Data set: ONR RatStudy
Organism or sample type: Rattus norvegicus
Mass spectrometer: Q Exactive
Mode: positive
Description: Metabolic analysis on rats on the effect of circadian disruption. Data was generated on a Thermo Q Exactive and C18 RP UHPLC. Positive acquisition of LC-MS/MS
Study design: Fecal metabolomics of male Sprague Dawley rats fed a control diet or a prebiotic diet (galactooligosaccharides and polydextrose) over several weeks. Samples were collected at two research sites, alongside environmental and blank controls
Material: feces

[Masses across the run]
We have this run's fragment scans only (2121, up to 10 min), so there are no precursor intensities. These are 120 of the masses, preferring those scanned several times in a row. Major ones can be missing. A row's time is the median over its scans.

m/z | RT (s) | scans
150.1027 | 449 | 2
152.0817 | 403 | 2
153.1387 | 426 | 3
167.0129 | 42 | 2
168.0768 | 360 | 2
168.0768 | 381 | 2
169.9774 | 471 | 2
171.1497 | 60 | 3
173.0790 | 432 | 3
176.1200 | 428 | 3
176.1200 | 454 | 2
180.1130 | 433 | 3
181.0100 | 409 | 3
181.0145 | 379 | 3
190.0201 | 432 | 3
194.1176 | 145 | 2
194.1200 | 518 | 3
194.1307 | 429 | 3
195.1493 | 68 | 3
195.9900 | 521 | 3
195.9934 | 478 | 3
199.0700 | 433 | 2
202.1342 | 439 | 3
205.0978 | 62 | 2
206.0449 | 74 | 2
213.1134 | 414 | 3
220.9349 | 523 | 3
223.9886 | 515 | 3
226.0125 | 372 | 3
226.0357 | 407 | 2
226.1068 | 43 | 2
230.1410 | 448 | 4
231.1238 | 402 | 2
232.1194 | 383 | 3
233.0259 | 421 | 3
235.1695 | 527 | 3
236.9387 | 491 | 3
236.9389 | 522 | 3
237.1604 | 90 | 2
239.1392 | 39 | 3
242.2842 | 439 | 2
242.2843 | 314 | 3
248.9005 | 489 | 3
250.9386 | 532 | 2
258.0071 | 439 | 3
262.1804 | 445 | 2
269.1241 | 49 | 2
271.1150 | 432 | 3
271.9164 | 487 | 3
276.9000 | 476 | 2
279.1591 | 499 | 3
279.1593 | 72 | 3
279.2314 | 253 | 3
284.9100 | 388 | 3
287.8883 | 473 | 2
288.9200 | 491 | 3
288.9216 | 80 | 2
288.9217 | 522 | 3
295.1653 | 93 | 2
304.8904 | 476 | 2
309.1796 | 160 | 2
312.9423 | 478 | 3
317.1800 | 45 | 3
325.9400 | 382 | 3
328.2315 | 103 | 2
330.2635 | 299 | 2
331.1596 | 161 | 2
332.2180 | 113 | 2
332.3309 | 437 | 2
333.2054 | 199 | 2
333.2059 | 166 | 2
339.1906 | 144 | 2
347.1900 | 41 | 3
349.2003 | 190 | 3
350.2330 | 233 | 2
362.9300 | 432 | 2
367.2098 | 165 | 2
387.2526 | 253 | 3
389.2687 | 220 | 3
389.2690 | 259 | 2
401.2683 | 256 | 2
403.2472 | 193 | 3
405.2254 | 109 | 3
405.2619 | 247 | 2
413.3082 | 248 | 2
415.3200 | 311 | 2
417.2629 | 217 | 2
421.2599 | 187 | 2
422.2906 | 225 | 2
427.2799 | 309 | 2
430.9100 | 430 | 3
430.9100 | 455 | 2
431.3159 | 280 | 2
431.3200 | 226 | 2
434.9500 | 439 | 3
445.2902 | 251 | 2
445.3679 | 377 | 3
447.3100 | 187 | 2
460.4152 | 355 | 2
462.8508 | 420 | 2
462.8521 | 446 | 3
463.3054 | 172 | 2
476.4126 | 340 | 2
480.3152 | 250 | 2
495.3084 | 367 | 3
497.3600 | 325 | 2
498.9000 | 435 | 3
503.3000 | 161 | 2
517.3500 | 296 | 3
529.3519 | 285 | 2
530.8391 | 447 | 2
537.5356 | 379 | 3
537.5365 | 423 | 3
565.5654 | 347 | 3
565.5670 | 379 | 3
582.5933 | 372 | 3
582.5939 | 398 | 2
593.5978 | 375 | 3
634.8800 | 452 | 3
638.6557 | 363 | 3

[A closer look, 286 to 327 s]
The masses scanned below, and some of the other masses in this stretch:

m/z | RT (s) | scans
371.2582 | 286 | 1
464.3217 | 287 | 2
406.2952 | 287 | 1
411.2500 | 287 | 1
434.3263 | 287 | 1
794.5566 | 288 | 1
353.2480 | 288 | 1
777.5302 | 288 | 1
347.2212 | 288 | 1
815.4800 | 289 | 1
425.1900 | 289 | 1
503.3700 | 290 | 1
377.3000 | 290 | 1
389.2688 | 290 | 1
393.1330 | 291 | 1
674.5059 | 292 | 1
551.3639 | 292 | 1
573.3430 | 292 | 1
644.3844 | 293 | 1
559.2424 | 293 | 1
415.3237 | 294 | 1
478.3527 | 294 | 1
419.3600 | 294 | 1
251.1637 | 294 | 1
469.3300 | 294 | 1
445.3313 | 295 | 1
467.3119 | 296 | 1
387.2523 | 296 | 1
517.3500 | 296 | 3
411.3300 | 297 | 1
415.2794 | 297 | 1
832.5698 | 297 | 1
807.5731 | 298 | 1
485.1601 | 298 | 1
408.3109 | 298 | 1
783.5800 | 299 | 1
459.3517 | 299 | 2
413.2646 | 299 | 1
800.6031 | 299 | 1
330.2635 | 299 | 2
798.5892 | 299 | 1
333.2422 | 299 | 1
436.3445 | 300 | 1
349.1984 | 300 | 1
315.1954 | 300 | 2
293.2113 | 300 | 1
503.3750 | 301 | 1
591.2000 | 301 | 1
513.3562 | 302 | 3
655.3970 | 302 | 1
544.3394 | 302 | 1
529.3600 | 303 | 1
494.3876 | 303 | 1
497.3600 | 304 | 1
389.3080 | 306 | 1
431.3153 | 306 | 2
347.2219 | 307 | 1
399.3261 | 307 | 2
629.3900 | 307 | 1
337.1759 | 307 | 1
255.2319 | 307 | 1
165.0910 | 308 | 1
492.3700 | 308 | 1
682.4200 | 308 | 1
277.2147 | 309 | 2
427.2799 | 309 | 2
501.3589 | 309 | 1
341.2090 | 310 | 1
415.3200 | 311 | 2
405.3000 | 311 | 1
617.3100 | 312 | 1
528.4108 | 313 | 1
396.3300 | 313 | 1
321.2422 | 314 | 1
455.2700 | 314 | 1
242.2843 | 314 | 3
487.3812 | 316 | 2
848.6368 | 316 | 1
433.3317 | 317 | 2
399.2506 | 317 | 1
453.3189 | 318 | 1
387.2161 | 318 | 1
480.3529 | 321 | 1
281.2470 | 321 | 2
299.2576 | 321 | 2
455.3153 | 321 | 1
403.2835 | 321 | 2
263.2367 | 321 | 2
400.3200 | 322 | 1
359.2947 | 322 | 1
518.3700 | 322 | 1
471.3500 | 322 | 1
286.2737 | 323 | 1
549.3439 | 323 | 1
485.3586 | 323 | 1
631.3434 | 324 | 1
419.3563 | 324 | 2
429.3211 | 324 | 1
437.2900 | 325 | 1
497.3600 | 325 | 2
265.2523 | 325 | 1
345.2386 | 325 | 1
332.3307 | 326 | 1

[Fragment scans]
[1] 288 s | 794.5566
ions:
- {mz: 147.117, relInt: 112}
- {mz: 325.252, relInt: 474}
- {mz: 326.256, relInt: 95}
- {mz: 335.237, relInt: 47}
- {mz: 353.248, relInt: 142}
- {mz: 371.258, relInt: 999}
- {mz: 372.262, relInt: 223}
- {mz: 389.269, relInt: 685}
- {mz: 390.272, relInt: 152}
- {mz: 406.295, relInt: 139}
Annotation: Tentatively 3,12-Diketocholanic acid, CC(CCC(=O)O)C1CCC2C3CCC4CC(=O)CCC4(C)C3CC(=O)C12C (C24H36O4, [2M+NH4]+). Confidence 0.59. Class: Steroids and steroid derivatives. Another ion of the same compound would help confirm this.
Fragment ions:
  147.117 C11H15+
  325.252 C23H33O+
  335.237 C24H31O+
  353.248 C24H33O2+
  371.258 C24H35O3+
  389.269 C24H37O4+
  406.295 C24H40NO4+

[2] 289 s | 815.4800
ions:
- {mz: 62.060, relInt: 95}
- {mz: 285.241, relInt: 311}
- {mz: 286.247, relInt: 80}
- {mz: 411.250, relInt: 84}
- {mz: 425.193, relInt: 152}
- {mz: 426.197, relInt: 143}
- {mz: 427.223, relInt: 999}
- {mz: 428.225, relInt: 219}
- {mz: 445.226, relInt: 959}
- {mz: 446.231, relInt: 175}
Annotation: Appears at about the same time as scan 1, and together they fit one molecule, C24H36O4, as [2M+NH4]+ there and [2M+K]+ here. Without that clue: Fragments with one fitting formula: 62.060 C2H8NO+. No formula scored well. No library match.

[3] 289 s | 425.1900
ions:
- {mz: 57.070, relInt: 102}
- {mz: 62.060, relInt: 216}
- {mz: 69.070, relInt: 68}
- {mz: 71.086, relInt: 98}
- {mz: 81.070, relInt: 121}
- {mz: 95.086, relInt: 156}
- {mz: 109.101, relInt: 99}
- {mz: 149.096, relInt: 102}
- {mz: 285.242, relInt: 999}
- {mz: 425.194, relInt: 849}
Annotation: Tentative composition C20H29N2O8+. This spectrum alone may not be enough to confirm it.

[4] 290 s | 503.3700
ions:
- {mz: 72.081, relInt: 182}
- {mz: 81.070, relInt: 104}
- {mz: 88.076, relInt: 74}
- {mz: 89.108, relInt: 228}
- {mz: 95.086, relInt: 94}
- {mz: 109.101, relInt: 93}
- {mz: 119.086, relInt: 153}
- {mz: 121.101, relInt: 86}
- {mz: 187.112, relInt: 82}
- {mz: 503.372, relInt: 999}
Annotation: Tentative composition C31H51O5+. A better scan would help confirm this. Confidence 0.87.
Fragment ions:
  81.070 C6H9+
  95.086 C7H11+
  109.101 C8H13+
  119.086 C9H11+
  121.101 C9H13+
  187.112 C13H15O+
  503.372 C31H51O5+ precursor

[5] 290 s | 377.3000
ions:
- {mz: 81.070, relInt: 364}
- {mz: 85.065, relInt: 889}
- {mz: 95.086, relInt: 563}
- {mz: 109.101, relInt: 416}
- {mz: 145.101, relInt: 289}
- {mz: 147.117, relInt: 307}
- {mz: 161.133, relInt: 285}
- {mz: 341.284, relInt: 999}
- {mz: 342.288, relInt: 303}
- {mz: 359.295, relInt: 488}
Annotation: Fragments with one fitting formula: 161.133 C12H17+, 147.117 C11H15+, 145.101 C11H13+, 109.101 C8H13+, 95.086 C7H11+, 81.070 C6H9+. No formula scored well. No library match.

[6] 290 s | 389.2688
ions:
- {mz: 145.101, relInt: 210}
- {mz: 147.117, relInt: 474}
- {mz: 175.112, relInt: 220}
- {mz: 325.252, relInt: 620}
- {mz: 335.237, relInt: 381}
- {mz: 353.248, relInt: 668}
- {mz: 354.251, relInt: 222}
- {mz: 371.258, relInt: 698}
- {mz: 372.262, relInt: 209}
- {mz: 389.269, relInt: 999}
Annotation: Elutes with scan 1, and together they fit one molecule, C24H36O4, as [2M+NH4]+ there and [M+H]+ here. That would make the ion C24H37O4+.
Fragment ions:
  145.101 C11H13+
  147.117 C11H15+
  175.112 C12H15O+
  325.252 C23H33O+ (loss of CH2O2 + H2O)
  335.237 C24H31O+ (loss of 3 H2O)
  353.248 C24H33O2+ (loss of 2 H2O)
  371.258 C24H35O3+ (loss of H2O)
  389.269 C24H37O4+ precursor

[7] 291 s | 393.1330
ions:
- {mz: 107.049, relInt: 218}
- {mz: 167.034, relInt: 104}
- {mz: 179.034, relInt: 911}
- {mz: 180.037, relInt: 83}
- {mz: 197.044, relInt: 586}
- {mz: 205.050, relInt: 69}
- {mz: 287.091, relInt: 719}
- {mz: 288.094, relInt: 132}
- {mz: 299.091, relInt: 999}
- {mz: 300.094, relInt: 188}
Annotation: Ion C23H21O6+, likely [M+H]+ of C23H20O6; structure open. Confidence 0.99. Class: Diarylheptanoids.
Structure candidates for C23H20O6 [M+H]+, most likely first:
  COc1cc(O)c(Cc2ccccc2O)c(O)c1C(=O)C=Cc1ccc(O)cc1 0.17
  methylphelligrin A, COc1cc2c(c(O)c1Cc1ccccc1O)C(=O)CC(c1ccc(O)cc1)O2 0.14
  Methylphelligrin B, COc1cc(O)c2c(c1Cc1ccccc1O)OC(c1ccc(O)cc1)CC2=O 0.11
  COc1cc(O)c(Cc2ccccc2O)c2c1C(=O)CC(c1ccc(O)cc1)O2 (in silico) 0.10
  something else 0.48
Fragment ions:
  107.049 C7H7O+
  167.034 C8H7O4+
  179.034 C9H7O4+
  197.044 C9H9O5+
  205.050 C11H9O4+
  287.091 C16H15O5+
  299.091 C17H15O5+ (loss of C6H6O)

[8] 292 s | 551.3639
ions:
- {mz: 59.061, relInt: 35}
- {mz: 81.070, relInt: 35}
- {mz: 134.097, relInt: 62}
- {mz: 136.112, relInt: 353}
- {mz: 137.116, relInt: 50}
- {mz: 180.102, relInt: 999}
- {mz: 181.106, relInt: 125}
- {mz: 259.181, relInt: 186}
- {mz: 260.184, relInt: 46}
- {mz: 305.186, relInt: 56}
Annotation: Fragments with one fitting formula: 136.112 C9H14N+, 134.097 C9H12N+. No formula scored well. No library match.

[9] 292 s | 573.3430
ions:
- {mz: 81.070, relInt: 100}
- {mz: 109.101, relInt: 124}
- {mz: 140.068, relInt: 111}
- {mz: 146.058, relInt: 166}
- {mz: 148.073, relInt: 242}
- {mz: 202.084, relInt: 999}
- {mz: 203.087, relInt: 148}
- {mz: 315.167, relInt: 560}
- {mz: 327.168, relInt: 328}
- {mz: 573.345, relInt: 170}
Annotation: Fragments with one fitting formula: 109.101 C8H13+, 81.070 C6H9+. No formula scored well. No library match.

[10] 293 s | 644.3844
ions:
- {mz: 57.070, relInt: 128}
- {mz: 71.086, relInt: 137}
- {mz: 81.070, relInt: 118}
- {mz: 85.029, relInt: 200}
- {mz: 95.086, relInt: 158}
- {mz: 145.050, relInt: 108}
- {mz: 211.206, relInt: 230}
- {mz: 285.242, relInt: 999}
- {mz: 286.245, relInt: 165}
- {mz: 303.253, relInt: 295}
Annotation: Tentative composition C29H58NO14+.
Fragment ions:
  57.070 C4H9+
  71.086 C5H11+
  81.070 C6H9+
  85.029 C4H5O2+
  95.086 C7H11+
  145.050 C6H9O4+
  211.206 C14H27O+
  285.242 C17H33O3+
  303.253 C17H35O4+

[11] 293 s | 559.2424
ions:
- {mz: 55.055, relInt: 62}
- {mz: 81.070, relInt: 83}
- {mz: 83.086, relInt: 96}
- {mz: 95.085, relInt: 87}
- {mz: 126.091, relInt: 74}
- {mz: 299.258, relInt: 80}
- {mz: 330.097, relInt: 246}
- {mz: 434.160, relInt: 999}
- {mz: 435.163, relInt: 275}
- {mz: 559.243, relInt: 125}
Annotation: Fragments with one fitting formula: 95.085 C7H11+, 83.086 C6H11+, 81.070 C6H9+, 55.055 C4H7+. No formula scored well. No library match.

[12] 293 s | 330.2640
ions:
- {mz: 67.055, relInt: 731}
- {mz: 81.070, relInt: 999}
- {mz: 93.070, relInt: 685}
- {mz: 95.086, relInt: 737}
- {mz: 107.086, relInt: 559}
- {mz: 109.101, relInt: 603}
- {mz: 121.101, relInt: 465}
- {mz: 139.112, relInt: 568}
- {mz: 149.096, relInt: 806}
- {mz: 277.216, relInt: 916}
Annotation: [M+NH4]+ of C18H32O4; a weak lead is CCCCCC1OC1CC1OC1CCCCCCCC(=O)O or something close to it. Confidence 0.51.
Structure candidates for C18H32O4 [M+NH4]+, most likely first:
  CCCCCC1OC1CC1OC1CCCCCCCC(=O)O 0.41
  something else 0.59
Fragment ions:
  67.055 C5H7+
  81.070 C6H9+
  93.070 C7H9+
  95.086 C7H11+
  107.086 C8H11+
  109.101 C8H13+
  121.101 C9H13+
  139.112 C9H15O+
  149.096 C10H13O+
  277.216 C18H29O2+ (loss of 2 H2O + NH3)

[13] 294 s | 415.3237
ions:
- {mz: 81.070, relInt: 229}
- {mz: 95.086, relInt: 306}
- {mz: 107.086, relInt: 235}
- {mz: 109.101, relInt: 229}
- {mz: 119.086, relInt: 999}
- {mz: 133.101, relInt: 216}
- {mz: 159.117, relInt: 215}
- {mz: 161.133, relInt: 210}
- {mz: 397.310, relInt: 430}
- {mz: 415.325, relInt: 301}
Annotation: Ion formula C27H43O3+; adduct and structure open. Confidence 1.00. Class: Steroids and steroid derivatives.
Fragment ions:
  81.070 C6H9+
  95.086 C7H11+
  107.086 C8H11+
  109.101 C8H13+
  119.086 C9H11+
  133.101 C10H13+
  159.117 C12H15+
  161.133 C12H17+
  397.310 C27H41O2+ (loss of H2O)
  415.325 C27H43O3+ precursor

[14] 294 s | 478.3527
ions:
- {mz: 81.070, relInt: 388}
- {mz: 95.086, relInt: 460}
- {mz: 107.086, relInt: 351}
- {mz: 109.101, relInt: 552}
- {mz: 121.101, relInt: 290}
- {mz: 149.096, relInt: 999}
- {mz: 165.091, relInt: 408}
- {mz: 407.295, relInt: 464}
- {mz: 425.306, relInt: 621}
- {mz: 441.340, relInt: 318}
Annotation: Tentative composition C28H48NO5+. Another ion of the same compound would help confirm this. Confidence 0.77.
Fragment ions:
  81.070 C6H9+
  95.086 C7H11+
  107.086 C8H11+
  109.101 C8H13+
  121.101 C9H13+
  149.096 C10H13O+
  165.091 C10H13O2+
  407.295 C28H39O2+
  425.306 C28H41O3+ (loss of 2 H2O + NH3)

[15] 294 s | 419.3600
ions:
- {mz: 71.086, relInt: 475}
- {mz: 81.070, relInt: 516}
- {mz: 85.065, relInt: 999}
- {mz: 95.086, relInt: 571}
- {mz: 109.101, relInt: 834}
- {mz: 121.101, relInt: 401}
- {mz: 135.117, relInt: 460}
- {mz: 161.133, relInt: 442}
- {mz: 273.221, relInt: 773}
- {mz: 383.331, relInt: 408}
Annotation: Fragments with one fitting formula: 161.133 C12H17+, 135.117 C10H15+, 121.101 C9H13+, 109.101 C8H13+, 95.086 C7H11+, 81.070 C6H9+, 71.086 C5H11+. No formula scored well. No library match.

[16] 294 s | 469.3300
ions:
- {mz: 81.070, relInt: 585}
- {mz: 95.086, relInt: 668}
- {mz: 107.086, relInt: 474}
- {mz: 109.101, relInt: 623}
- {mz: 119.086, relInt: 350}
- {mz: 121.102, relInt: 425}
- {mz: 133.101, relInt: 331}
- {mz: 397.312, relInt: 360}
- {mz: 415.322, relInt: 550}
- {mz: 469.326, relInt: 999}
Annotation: Fragments with one fitting formula: 133.101 C10H13+, 121.102 C9H13+, 119.086 C9H11+, 109.101 C8H13+, 107.086 C8H11+, 95.086 C7H11+, 81.070 C6H9+. No formula scored well. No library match.

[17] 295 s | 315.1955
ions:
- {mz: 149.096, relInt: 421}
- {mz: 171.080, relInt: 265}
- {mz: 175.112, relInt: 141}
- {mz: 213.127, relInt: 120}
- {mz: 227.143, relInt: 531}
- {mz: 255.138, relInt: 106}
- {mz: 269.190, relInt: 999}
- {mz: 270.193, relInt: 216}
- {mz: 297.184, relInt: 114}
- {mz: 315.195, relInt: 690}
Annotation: [M+H]+ of C20H26O3; a weak lead is CC(C)c1ccc2c(c1)C(=O)CC1C(C)(C(=O)O)CCCC21C or something close to it. Confidence 0.67.
Structure candidates for C20H26O3 [M+H]+, most likely first:
  CC(C)c1ccc2c(c1)C(=O)CC1C(C)(C(=O)O)CCCC21C 0.48
  CC(C)c1cc2c(cc1O)C1(C)CCCC3(C)C(=O)OC(C2)C31 0.06
  CC(C)c1cc2c(cc1O)C13CCCC(C)(COC1=O)C3CC2 0.04
  something else 0.42
Fragment ions:
  149.096 C10H13O+
  171.080 C12H11O+
  175.112 C12H15O+
  213.127 C15H17O+
  227.143 C16H19O+ (loss of C4H8O2)
  255.138 C17H19O2+ (loss of C3H8O)
  269.190 C19H25O+ (loss of CH2O2)
  297.184 C20H25O2+ (loss of H2O)
  315.195 C20H27O3+ precursor

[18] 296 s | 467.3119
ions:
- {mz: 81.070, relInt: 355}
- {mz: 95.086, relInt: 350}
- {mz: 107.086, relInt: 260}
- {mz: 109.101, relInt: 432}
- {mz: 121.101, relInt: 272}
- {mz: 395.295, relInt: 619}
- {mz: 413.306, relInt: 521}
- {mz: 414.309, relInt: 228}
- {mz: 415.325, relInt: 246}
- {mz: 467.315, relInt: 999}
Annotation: Tentative composition C28H44NaO4+. A better scan would help confirm this. Confidence 0.69.
Fragment ions:
  81.070 C6H9+
  95.086 C7H11+
  107.086 C8H11+
  109.101 C8H13+
  121.101 C9H13+
  467.315 C28H44NaO4+ precursor

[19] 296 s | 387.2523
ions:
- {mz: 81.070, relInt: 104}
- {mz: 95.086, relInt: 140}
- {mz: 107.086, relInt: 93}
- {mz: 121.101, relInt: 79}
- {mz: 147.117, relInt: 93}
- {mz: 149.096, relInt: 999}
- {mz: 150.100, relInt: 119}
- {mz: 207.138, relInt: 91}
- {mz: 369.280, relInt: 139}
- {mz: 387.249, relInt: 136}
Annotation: Tentative formulas, best first: C24H35O4+ 0.90. Assuming C24H35O4+: fragment formulas: 207.138 C13H19O2+, 149.096 C10H13O+, 147.117 C11H15+, 121.101 C9H13+, 107.086 C8H11+, 95.086 C7H11+, 81.070 C6H9+. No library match.

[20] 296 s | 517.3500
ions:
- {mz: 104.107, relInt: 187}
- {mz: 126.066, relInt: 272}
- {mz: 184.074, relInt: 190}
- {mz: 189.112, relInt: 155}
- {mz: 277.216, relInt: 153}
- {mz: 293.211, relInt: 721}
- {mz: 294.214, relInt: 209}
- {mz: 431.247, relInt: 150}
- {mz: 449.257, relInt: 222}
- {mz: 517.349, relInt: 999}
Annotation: Tentative composition C29H50NaO6+. A better scan would help confirm this. Confidence 0.66.
Fragment ions:
  189.112 C9H17O4+
  277.216 C18H29O2+
  517.349 C29H50NaO6+ precursor

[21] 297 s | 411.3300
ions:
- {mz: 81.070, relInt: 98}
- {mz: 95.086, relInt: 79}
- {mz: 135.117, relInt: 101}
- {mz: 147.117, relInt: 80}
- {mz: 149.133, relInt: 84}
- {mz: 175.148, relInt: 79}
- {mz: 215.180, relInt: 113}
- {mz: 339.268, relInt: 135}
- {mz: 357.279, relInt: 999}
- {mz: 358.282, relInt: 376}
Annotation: [M+NH4]+ of C24H40O4; a weak lead is Deoxycholic acid, CC(CCC(=O)O)C1CCC2C3CCC4CC(O)CCC4(C)C3CC(O)C12C or something close to it. What was isolated is the M+1 isotope of that ion. Confidence 0.55.

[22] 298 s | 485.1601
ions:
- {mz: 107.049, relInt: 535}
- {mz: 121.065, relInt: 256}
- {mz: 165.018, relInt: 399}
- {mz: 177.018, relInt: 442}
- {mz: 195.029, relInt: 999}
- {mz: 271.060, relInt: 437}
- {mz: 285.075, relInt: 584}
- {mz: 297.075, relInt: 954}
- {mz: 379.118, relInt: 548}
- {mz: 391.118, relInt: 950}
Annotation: Ion C29H25O7+, likely [M+H]+ of C29H24O7; structure open. Confidence 0.99. Class: Diarylheptanoids.
Fragment ions:
  107.049 C7H7O+
  121.065 C8H9O+
  165.018 C8H5O4+
  177.018 C9H5O4+
  195.029 C9H7O5+
  271.060 C15H11O5+
  285.075 C16H13O5+
  297.075 C17H13O5+
  379.118 C22H19O6+
  391.118 C23H19O6+ (loss of C6H6O)

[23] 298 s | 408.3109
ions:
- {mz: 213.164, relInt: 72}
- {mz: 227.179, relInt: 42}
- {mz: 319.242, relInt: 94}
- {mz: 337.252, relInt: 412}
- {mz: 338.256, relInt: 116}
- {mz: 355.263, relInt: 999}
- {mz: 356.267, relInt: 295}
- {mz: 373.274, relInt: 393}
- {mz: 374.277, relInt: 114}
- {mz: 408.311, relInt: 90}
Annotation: Ion formula C24H42NO4+; adduct and structure open. Confidence 1.00. Class: Steroids and steroid derivatives.
Fragment ions:
  213.164 C16H21+
  319.242 C24H31+
  337.252 C24H33O+
  355.263 C24H35O2+ (loss of 2 H2O + NH3)
  373.274 C24H37O3+ (loss of H2O + NH3)
  408.311 C24H42NO4+ precursor

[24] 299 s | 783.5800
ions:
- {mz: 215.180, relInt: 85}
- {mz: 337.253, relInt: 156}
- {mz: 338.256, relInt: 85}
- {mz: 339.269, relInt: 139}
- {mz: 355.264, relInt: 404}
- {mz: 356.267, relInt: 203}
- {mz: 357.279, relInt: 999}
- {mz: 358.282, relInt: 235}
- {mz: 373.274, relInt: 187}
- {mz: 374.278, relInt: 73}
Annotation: [M+H]+ of C48H78O8; a weak lead is CC(CCC(=O)O)C1CCC2C3C(O)CC4CC(OC(=O)CCC(C)C5CCC6C7C(O)CC8CC(O)CCC8(C)C7CC(O)C56C)CCC4(C)C3CCC12C or something close to it. Confidence 0.51.
Structure candidates for C48H78O8 [M+H]+, most likely first:
  CC(CCC(=O)O)C1CCC2C3C(O)CC4CC(OC(=O)CCC(C)C5CCC6C7C(O)CC8CC(O)CCC8(C)C7CC(O)C56C)CCC4(C)C3CCC12C 0.38
  CC(CCC(=O)OC1CCC2(C)C(C1)CC(O)C1C2CC(O)C2(C)C(C(C)CCC(=O)O)CCC12)C1CCC2C3CCC4CC(O)CCC4(C)C3CC(O)C12C 0.10
  CC(CCC(=O)OC1CCC2(C)C(C1)CC(O)C1C2CC(O)C2(C)C(C(C)CCC(=O)O)CCC12)C1CCC2C3C(O)CC4CC(O)CCC4(C)C3CCC12C 0.07
  something else 0.45
Fragment ions:
  215.180 C16H23+
  337.253 C24H33O+
  339.269 C24H35O+
  355.264 C24H35O2+
  357.279 C24H37O2+
  373.274 C24H37O3+

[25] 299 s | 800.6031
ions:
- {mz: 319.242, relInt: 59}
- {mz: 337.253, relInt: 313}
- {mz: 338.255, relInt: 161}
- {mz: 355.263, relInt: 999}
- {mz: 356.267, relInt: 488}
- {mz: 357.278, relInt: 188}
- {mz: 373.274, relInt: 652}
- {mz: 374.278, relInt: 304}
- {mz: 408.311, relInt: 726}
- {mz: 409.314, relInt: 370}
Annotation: Comes out with scan 24, and together they fit one molecule, C48H78O8, as [M+H]+ there and [M+NH4]+ here. The ion is then C48H82NO8+.
Fragment ions:
  319.242 C24H31+
  337.253 C24H33O+
  338.255 C16H36NO6+
  355.263 C24H35O2+
  357.278 C24H37O2+
  373.274 C24H37O3+
  408.311 C24H42NO4+
  409.314 C21H45O7+

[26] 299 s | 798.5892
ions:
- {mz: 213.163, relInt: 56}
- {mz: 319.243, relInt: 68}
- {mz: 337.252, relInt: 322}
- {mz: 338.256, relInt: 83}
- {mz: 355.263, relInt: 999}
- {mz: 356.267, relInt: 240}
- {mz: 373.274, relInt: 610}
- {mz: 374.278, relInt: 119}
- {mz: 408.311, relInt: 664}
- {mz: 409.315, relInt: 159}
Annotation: [2M+NH4]+ of C24H38O4; a weak lead is 7alpha-hydroxy-3-oxo-5beta-cholan-24-oate, CC(CCC(=O)O)C1CCC2C3C(O)CC4CC(=O)CCC4(C)C3CCC12C or something close to it. Confidence 0.64. Class: Steroids and steroid derivatives. Another ion of the same compound would help confirm this.
Fragment ions:
  213.163 C16H21+
  319.243 C24H31+
  337.252 C24H33O+
  355.263 C24H35O2+
  373.274 C24H37O3+
  408.311 C24H42NO4+

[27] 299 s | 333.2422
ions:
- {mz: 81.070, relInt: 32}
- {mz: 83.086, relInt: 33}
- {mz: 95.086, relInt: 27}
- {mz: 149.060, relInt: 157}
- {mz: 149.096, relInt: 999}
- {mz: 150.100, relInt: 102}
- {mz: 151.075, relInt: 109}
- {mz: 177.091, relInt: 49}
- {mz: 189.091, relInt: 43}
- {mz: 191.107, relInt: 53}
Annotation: Ion formula C21H33O3+; adduct and structure open. Confidence 1.00.
Fragment ions:
  149.060 C9H9O2+
  149.096 C10H13O+
  151.075 C9H11O2+
  177.091 C11H13O2+
  189.091 C12H13O2+
  191.107 C12H15O2+

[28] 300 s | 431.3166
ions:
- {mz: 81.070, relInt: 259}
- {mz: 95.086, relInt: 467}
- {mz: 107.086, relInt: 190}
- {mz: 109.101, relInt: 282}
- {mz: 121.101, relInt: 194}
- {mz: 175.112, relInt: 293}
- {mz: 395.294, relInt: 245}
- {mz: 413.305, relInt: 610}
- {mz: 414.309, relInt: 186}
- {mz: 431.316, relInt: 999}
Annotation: Ion formula C27H43O4+; adduct and structure open. Confidence 0.99. Class: Steroids and steroid derivatives.
Structure candidates, most likely first:
  3beta-hydroxycholest-5-en-7-one-26-oate, CC(CCCC(C)C1CCC2C3C(=O)C=C4CC(O)CCC4(C)C3CCC12C)C(=O)O as [M+H]+ 0.26
  CC(CCCC(C)C1CCC2C3C(CCC12C)C1(C)CCC(O)CC1=CC3(O)O)C(=O)O as [M+H-H2O]+ 0.04
  something else 0.70
Fragment ions:
  81.070 C6H9+
  95.086 C7H11+
  107.086 C8H11+
  109.101 C8H13+
  121.101 C9H13+
  175.112 C12H15O+
  395.294 C27H39O2+ (loss of 2 H2O)
  413.305 C27H41O3+ (loss of H2O)
  431.316 C27H43O4+ precursor

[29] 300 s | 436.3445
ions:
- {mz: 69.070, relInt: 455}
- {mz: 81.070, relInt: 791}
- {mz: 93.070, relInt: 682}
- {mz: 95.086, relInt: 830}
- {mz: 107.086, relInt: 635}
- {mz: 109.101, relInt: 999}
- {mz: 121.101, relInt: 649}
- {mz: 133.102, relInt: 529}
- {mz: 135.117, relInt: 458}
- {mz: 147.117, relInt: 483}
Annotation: Fragments with one fitting formula: 147.117 C11H15+, 135.117 C10H15+, 133.102 C10H13+, 121.101 C9H13+, 109.101 C8H13+, 107.086 C8H11+, 95.086 C7H11+, 93.070 C7H9+, 81.070 C6H9+, 69.070 C5H9+. Tentative formulas, best first: C26H46NO4+ 0.40. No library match.

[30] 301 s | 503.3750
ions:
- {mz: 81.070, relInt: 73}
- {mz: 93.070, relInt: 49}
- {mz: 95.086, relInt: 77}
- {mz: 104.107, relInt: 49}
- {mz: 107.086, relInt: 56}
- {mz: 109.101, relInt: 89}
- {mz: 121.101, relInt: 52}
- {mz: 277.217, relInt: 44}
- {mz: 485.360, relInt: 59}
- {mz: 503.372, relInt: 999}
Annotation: Ion C31H51O5+, likely [M+H]+ of C31H50O5; structure open. A better scan would help confirm this. Confidence 0.70.
Fragment ions:
  81.070 C6H9+
  93.070 C7H9+
  95.086 C7H11+
  107.086 C8H11+
  109.101 C8H13+
  121.101 C9H13+
  277.217 C18H29O2+
  485.360 C31H49O4+ (loss of H2O)
  503.372 C31H51O5+ precursor

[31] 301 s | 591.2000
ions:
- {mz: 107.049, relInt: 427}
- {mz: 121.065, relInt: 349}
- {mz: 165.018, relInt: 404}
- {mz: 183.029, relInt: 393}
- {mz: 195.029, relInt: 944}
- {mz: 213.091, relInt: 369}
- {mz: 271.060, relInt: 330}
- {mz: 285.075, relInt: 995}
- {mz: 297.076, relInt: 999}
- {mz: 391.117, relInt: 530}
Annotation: Ion C36H31O8+, likely [M+H]+ of C36H30O8; structure open. Confidence 0.95. Class: Diarylheptanoids.
Fragment ions:
  107.049 C7H7O+
  121.065 C8H9O+
  165.018 C8H5O4+
  183.029 C8H7O5+
  195.029 C9H7O5+
  213.091 C14H13O2+
  271.060 C15H11O5+
  285.075 C16H13O5+
  297.076 C17H13O5+
  391.117 C23H19O6+

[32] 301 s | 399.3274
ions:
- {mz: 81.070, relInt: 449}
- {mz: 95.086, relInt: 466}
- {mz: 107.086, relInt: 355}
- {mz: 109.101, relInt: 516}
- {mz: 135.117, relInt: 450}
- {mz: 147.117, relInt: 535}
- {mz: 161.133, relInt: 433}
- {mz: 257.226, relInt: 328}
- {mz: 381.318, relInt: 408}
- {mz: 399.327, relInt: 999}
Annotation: The ion is best explained as C27H43O2+.
Fragment ions:
  81.070 C6H9+
  95.086 C7H11+
  107.086 C8H11+
  109.101 C8H13+
  135.117 C10H15+
  147.117 C11H15+
  161.133 C12H17+
  257.226 C19H29+
  381.318 C27H41O+ (loss of H2O)
  399.327 C27H43O2+ precursor

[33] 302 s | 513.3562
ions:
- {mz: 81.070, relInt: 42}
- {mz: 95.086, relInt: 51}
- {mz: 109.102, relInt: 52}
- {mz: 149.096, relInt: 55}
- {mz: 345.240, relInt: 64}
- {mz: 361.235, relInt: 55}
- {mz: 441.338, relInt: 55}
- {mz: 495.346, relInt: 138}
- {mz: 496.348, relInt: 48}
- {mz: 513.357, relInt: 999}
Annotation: Tentative composition C32H49O5+. Confidence 0.80.
Structure candidates for C32H48O5 [M+H]+, most likely first:
  AKBA, CC(=O)OC1CCC2(C)C(CCC3(C)C2C(=O)C=C2C4C(C)C(C)CCC4(C)CCC23C)C1(C)C(=O)O 0.34
  something else 0.66
Fragment ions:
  81.070 C6H9+
  95.086 C7H11+
  109.102 C8H13+
  149.096 C10H13O+
  345.240 C22H33O3+
  361.235 C22H33O4+
  441.338 C29H45O3+ (loss of C3H4O2)
  495.346 C32H47O4+ (loss of H2O)
  513.357 C32H49O5+ precursor

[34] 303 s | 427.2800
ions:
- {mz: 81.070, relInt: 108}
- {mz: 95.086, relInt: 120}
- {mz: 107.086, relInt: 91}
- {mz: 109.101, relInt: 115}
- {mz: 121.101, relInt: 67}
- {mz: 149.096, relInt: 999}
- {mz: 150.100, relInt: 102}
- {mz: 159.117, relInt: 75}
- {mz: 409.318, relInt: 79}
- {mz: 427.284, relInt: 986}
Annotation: Tentative composition C25H40NaO4+. Confidence 0.72.
Fragment ions:
  81.070 C6H9+
  95.086 C7H11+
  107.086 C8H11+
  109.101 C8H13+
  121.101 C9H13+
  149.096 C10H13O+
  159.117 C12H15+
  427.284 C25H40NaO4+ precursor

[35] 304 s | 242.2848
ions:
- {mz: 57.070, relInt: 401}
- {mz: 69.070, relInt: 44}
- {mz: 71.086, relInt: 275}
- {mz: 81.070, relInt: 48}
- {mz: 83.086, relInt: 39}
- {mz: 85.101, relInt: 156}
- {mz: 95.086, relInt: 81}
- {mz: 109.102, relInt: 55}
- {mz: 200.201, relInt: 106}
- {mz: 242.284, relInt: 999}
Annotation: Ion formula C16H36N+; adduct and structure open. Confidence 1.00. Class: Organonitrogen compounds.
Fragment ions:
  57.070 C4H9+
  69.070 C5H9+
  71.086 C5H11+
  83.086 C6H11+
  85.101 C6H13+
  242.284 C16H36N+ precursor

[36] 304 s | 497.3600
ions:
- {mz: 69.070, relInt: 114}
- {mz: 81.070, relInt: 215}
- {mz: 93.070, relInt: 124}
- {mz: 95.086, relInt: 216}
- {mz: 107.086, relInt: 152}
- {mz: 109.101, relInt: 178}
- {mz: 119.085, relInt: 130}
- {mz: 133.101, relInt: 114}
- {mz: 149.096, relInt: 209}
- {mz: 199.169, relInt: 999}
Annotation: Fragments with one fitting formula: 133.101 C10H13+, 119.085 C9H11+, 109.101 C8H13+, 107.086 C8H11+, 95.086 C7H11+, 93.070 C7H9+, 81.070 C6H9+, 69.070 C5H9+. Tentative formulas, best first: C32H49O4+ 0.25. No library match. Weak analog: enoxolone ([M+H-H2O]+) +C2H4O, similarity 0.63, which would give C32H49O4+.

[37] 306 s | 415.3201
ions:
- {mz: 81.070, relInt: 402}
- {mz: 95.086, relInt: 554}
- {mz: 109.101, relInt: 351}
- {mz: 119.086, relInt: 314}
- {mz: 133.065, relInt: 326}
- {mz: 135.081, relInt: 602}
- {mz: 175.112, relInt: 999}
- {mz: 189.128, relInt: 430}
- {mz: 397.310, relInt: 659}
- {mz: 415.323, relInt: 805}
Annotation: Ion formula C27H43O3+; adduct and structure open. Confidence 1.00.
Fragment ions:
  81.070 C6H9+
  95.086 C7H11+
  109.101 C8H13+
  119.086 C9H11+
  133.065 C9H9O+
  135.081 C9H11O+
  175.112 C12H15O+
  189.128 C13H17O+
  397.310 C27H41O2+ (loss of H2O)
  415.323 C27H43O3+ precursor

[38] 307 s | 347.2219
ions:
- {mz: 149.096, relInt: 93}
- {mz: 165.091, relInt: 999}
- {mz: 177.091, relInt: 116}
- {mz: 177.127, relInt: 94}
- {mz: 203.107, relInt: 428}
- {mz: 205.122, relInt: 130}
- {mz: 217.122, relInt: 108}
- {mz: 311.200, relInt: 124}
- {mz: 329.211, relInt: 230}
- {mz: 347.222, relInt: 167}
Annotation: Ion C21H31O4+, likely [M+H]+ of C21H30O4; structure open. Confidence 0.96.
Structure candidates for C21H30O4 [M+H]+, most likely first:
  Cc1c(C)c2c(c(C)c1O)C=CC(C)(CCCC(C)CCC(=O)O)O2 (in silico) 0.13
  something else 0.87
Fragment ions:
  149.096 C10H13O+
  165.091 C10H13O2+
  177.091 C11H13O2+
  177.127 C12H17O+
  203.107 C13H15O2+
  205.122 C13H17O2+
  217.122 C14H17O2+
  311.200 C21H27O2+ (loss of 2 H2O)
  329.211 C21H29O3+ (loss of H2O)
  347.222 C21H31O4+ precursor

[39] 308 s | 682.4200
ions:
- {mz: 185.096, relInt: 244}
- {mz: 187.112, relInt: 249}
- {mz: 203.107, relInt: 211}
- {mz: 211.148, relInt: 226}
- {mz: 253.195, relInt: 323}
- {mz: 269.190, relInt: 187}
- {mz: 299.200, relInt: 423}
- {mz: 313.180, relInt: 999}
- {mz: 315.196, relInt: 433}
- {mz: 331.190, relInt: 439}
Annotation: No formula scored well. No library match.

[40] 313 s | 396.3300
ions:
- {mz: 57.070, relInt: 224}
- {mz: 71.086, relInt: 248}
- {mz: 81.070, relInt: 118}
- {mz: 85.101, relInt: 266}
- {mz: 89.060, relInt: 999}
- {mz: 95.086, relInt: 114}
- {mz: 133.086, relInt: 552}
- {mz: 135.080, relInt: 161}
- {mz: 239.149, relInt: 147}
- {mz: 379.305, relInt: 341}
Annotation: Ion C20H46NO6+, likely [M+NH4]+ of C20H42O6; structure open. Confidence 0.94. Class: Organooxygen compounds.
Structure candidates for C20H42O6 [M+NH4]+, most likely first:
  2-[2-[2-[2-(2-decoxyethoxy)ethoxy]ethoxy]ethoxy]ethanol, CCCCCCCCCCOCCOCCOCCOCCOCCO 0.52
  CCCCC(C)CCCCOCCOCCOCCOCCOCCO 0.06
  CCCCCCC(C)CCOCCOCCOCCOCCOCCO 0.05
  CC(C)CCCCCCCOCCOCCOCCOCCOCCO 0.04
  CCCCCC(C)CCCOCCOCCOCCOCCOCCO 0.04
  something else 0.29
Fragment ions:
  57.070 C4H9+
  71.086 C5H11+
  81.070 C6H9+
  85.101 C6H13+
  89.060 C4H9O2+
  95.086 C7H11+
  133.086 C6H13O3+
  135.080 C9H11O+
  239.149 C10H23O6+
  379.305 C20H43O6+ (loss of NH3)

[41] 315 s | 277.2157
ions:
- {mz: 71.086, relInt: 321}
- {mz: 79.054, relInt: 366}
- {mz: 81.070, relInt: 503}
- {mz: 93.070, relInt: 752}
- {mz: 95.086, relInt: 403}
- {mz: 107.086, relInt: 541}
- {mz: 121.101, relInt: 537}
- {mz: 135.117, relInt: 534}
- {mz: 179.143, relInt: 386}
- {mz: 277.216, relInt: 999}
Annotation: Ion formula C18H29O2+; adduct and structure open. Confidence 1.00.
Fragment ions:
  71.086 C5H11+
  79.054 C6H7+
  81.070 C6H9+
  93.070 C7H9+
  95.086 C7H11+
  107.086 C8H11+
  121.101 C9H13+
  135.117 C10H15+
  179.143 C12H19O+ (loss of C6H10O)
  277.216 C18H29O2+ precursor

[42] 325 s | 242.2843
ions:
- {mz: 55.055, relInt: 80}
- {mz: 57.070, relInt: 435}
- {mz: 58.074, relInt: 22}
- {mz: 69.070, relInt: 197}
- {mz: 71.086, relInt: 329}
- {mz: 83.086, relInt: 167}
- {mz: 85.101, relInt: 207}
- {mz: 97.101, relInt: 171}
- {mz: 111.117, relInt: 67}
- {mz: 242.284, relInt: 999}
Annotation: Ion formula C16H36N+; adduct and structure open. Confidence 1.00. Class: Organonitrogen compounds.
Fragment ions:
  55.055 C4H7+
  57.070 C4H9+
  69.070 C5H9+
  71.086 C5H11+
  83.086 C6H11+
  85.101 C6H13+
  97.101 C7H13+
  111.117 C8H15+
  242.284 C16H36N+ precursor

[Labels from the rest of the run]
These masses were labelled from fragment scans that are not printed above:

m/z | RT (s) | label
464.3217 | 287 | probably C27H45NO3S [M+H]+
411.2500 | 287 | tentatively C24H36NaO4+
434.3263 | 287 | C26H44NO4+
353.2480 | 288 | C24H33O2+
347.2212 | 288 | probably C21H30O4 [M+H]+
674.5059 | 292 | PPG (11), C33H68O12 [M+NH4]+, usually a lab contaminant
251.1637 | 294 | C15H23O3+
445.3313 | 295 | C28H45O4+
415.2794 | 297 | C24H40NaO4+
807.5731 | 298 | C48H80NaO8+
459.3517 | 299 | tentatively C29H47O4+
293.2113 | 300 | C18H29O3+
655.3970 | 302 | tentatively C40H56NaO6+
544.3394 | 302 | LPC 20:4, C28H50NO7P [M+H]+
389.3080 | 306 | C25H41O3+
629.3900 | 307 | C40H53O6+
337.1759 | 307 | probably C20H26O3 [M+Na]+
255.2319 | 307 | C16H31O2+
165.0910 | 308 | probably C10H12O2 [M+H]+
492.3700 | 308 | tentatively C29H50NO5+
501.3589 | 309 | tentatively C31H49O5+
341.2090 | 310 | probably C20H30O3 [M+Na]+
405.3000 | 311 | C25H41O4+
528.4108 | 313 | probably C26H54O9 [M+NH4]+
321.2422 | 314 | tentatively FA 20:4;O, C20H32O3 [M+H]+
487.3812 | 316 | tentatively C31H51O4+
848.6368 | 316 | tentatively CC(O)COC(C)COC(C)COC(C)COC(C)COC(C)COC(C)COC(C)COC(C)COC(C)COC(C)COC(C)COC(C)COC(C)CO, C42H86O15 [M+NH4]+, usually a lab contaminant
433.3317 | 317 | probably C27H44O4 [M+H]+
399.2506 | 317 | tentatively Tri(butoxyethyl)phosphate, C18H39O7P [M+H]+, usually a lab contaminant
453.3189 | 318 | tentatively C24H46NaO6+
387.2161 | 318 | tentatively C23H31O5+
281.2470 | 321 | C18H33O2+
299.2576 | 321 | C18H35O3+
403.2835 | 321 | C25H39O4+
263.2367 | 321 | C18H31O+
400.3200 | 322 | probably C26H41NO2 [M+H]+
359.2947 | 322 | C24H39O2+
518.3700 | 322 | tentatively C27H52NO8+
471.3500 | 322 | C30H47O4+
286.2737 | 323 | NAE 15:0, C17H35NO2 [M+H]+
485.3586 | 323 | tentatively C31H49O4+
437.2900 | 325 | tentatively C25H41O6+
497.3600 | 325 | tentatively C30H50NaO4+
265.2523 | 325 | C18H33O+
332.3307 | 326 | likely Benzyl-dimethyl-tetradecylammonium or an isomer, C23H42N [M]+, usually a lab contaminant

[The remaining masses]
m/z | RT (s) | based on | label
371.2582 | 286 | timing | probably [M+H-H2O]+ of the molecule that gives 794.5566 (tentatively 3,12-Diketocholanic acid)
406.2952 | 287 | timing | probably [M+NH4]+ of the molecule that gives 794.5566 (tentatively 3,12-Diketocholanic acid)
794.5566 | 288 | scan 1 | tentatively 3,12-Diketocholanic acid, C24H36O4 [2M+NH4]+
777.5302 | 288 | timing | probably [2M+H]+ of the molecule that gives 794.5566 (tentatively 3,12-Diketocholanic acid)
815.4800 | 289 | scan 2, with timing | probably [2M+K]+ of the molecule that gives 794.5566 (tentatively 3,12-Diketocholanic acid)
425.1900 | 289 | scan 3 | tentatively C20H29N2O8+
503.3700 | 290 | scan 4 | tentatively C31H51O5+
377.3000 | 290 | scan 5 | not assigned
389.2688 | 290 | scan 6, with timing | probably [M+H]+ of the molecule that gives 794.5566 (tentatively 3,12-Diketocholanic acid)
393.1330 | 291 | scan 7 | probably C23H20O6 [M+H]+
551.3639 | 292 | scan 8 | not assigned
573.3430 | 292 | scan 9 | not assigned
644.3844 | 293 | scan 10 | tentatively C29H58NO14+
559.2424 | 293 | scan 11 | not assigned
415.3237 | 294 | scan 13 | C27H43O3+
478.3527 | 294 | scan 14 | tentatively C28H48NO5+
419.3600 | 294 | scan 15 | not assigned
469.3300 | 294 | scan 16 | not assigned
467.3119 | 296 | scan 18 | tentatively C28H44NaO4+
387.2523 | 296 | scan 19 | not assigned
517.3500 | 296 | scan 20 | tentatively C29H50NaO6+
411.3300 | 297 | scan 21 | perhaps an isotope peak of C24H44NO4+
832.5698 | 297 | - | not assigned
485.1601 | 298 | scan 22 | probably C29H24O7 [M+H]+
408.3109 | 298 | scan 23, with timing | probably [M+NH4]+ of the molecule that gives 798.5892 (tentatively 7alpha-hydroxy-3-oxo-5beta-cholan-24-oate or an isomer)
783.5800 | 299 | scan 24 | tentatively CC(CCC(=O)O)C1CCC2C3C(O)CC4CC(OC(=O)CCC(C)C5CCC6C7C(O)CC8CC(O)CCC8(C)C7CC(O)C56C)CCC4(C)C3CCC12C or an isomer, C48H78O8 [M+H]+
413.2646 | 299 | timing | probably [M+Na]+ of the molecule that gives 798.5892 (tentatively 7alpha-hydroxy-3-oxo-5beta-cholan-24-oate or an isomer)
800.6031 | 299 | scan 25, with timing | probably [M+NH4]+ of the molecule that gives 783.5800 (C48H78O8)
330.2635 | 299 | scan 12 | tentatively CCCCCC1OC1CC1OC1CCCCCCCC(=O)O or an isomer, C18H32O4 [M+NH4]+
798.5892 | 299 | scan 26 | tentatively 7alpha-hydroxy-3-oxo-5beta-cholan-24-oate or an isomer, C24H38O4 [2M+NH4]+
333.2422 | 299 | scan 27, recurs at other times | C21H33O3+ (perhaps background, or a peak's tail)
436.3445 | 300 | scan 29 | not assigned
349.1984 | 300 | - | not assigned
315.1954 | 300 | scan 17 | tentatively CC(C)c1ccc2c(c1)C(=O)CC1C(C)(C(=O)O)CCCC21C or an isomer, C20H26O3 [M+H]+
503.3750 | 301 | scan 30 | probably C31H50O5 [M+H]+
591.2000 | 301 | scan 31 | probably C36H30O8 [M+H]+
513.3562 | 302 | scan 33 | tentatively C32H49O5+
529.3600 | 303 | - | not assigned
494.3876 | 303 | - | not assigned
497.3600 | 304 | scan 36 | not assigned
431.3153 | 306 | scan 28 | C27H43O4+
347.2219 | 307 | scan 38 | probably C21H30O4 [M+H]+
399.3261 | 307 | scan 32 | C27H43O2+
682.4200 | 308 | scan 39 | not assigned
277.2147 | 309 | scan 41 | C18H29O2+
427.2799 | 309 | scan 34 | tentatively C25H40NaO4+
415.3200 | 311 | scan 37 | C27H43O3+
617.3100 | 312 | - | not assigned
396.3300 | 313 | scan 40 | probably C20H42O6 [M+NH4]+
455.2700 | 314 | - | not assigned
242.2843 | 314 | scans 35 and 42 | C16H36N+
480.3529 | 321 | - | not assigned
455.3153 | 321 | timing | probably [M+Na]+ of the molecule that gives 433.3317 (C27H44O4)
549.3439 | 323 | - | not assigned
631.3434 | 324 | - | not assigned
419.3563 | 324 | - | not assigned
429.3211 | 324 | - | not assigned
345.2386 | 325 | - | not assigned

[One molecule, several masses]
- At 288 s, 6 masses probably come from one molecule, tentatively 3,12-Diketocholanic acid (C24H36O4): 794.5566 [2M+NH4]+, 389.2688 [M+H]+, 406.2952 [M+NH4]+, 371.2582 [M+H-H2O]+, 777.5302 [2M+H]+ and 815.4800 [2M+K]+.
- At 299 s, 2 masses probably come from one molecule, tentatively CC(CCC(=O)O)C1CCC2C3C(O)CC4CC(OC(=O)CCC(C)C5CCC6C7C(O)CC8CC(O)CCC8(C)C7CC(O)C56C)CCC4(C)C3CCC12C or an isomer (C48H78O8): 783.5800 [M+H]+ and 800.6031 [M+NH4]+.
- At 299 s, 3 masses probably come from one molecule, tentatively 7alpha-hydroxy-3-oxo-5beta-cholan-24-oate or an isomer (C24H38O4): 798.5892 [2M+NH4]+, 413.2646 [M+Na]+ and 408.3109 [M+NH4]+.
- At 317 s, 2 masses probably come from one molecule, C27H44O4: 433.3317 [M+H]+ and 455.3153 [M+Na]+.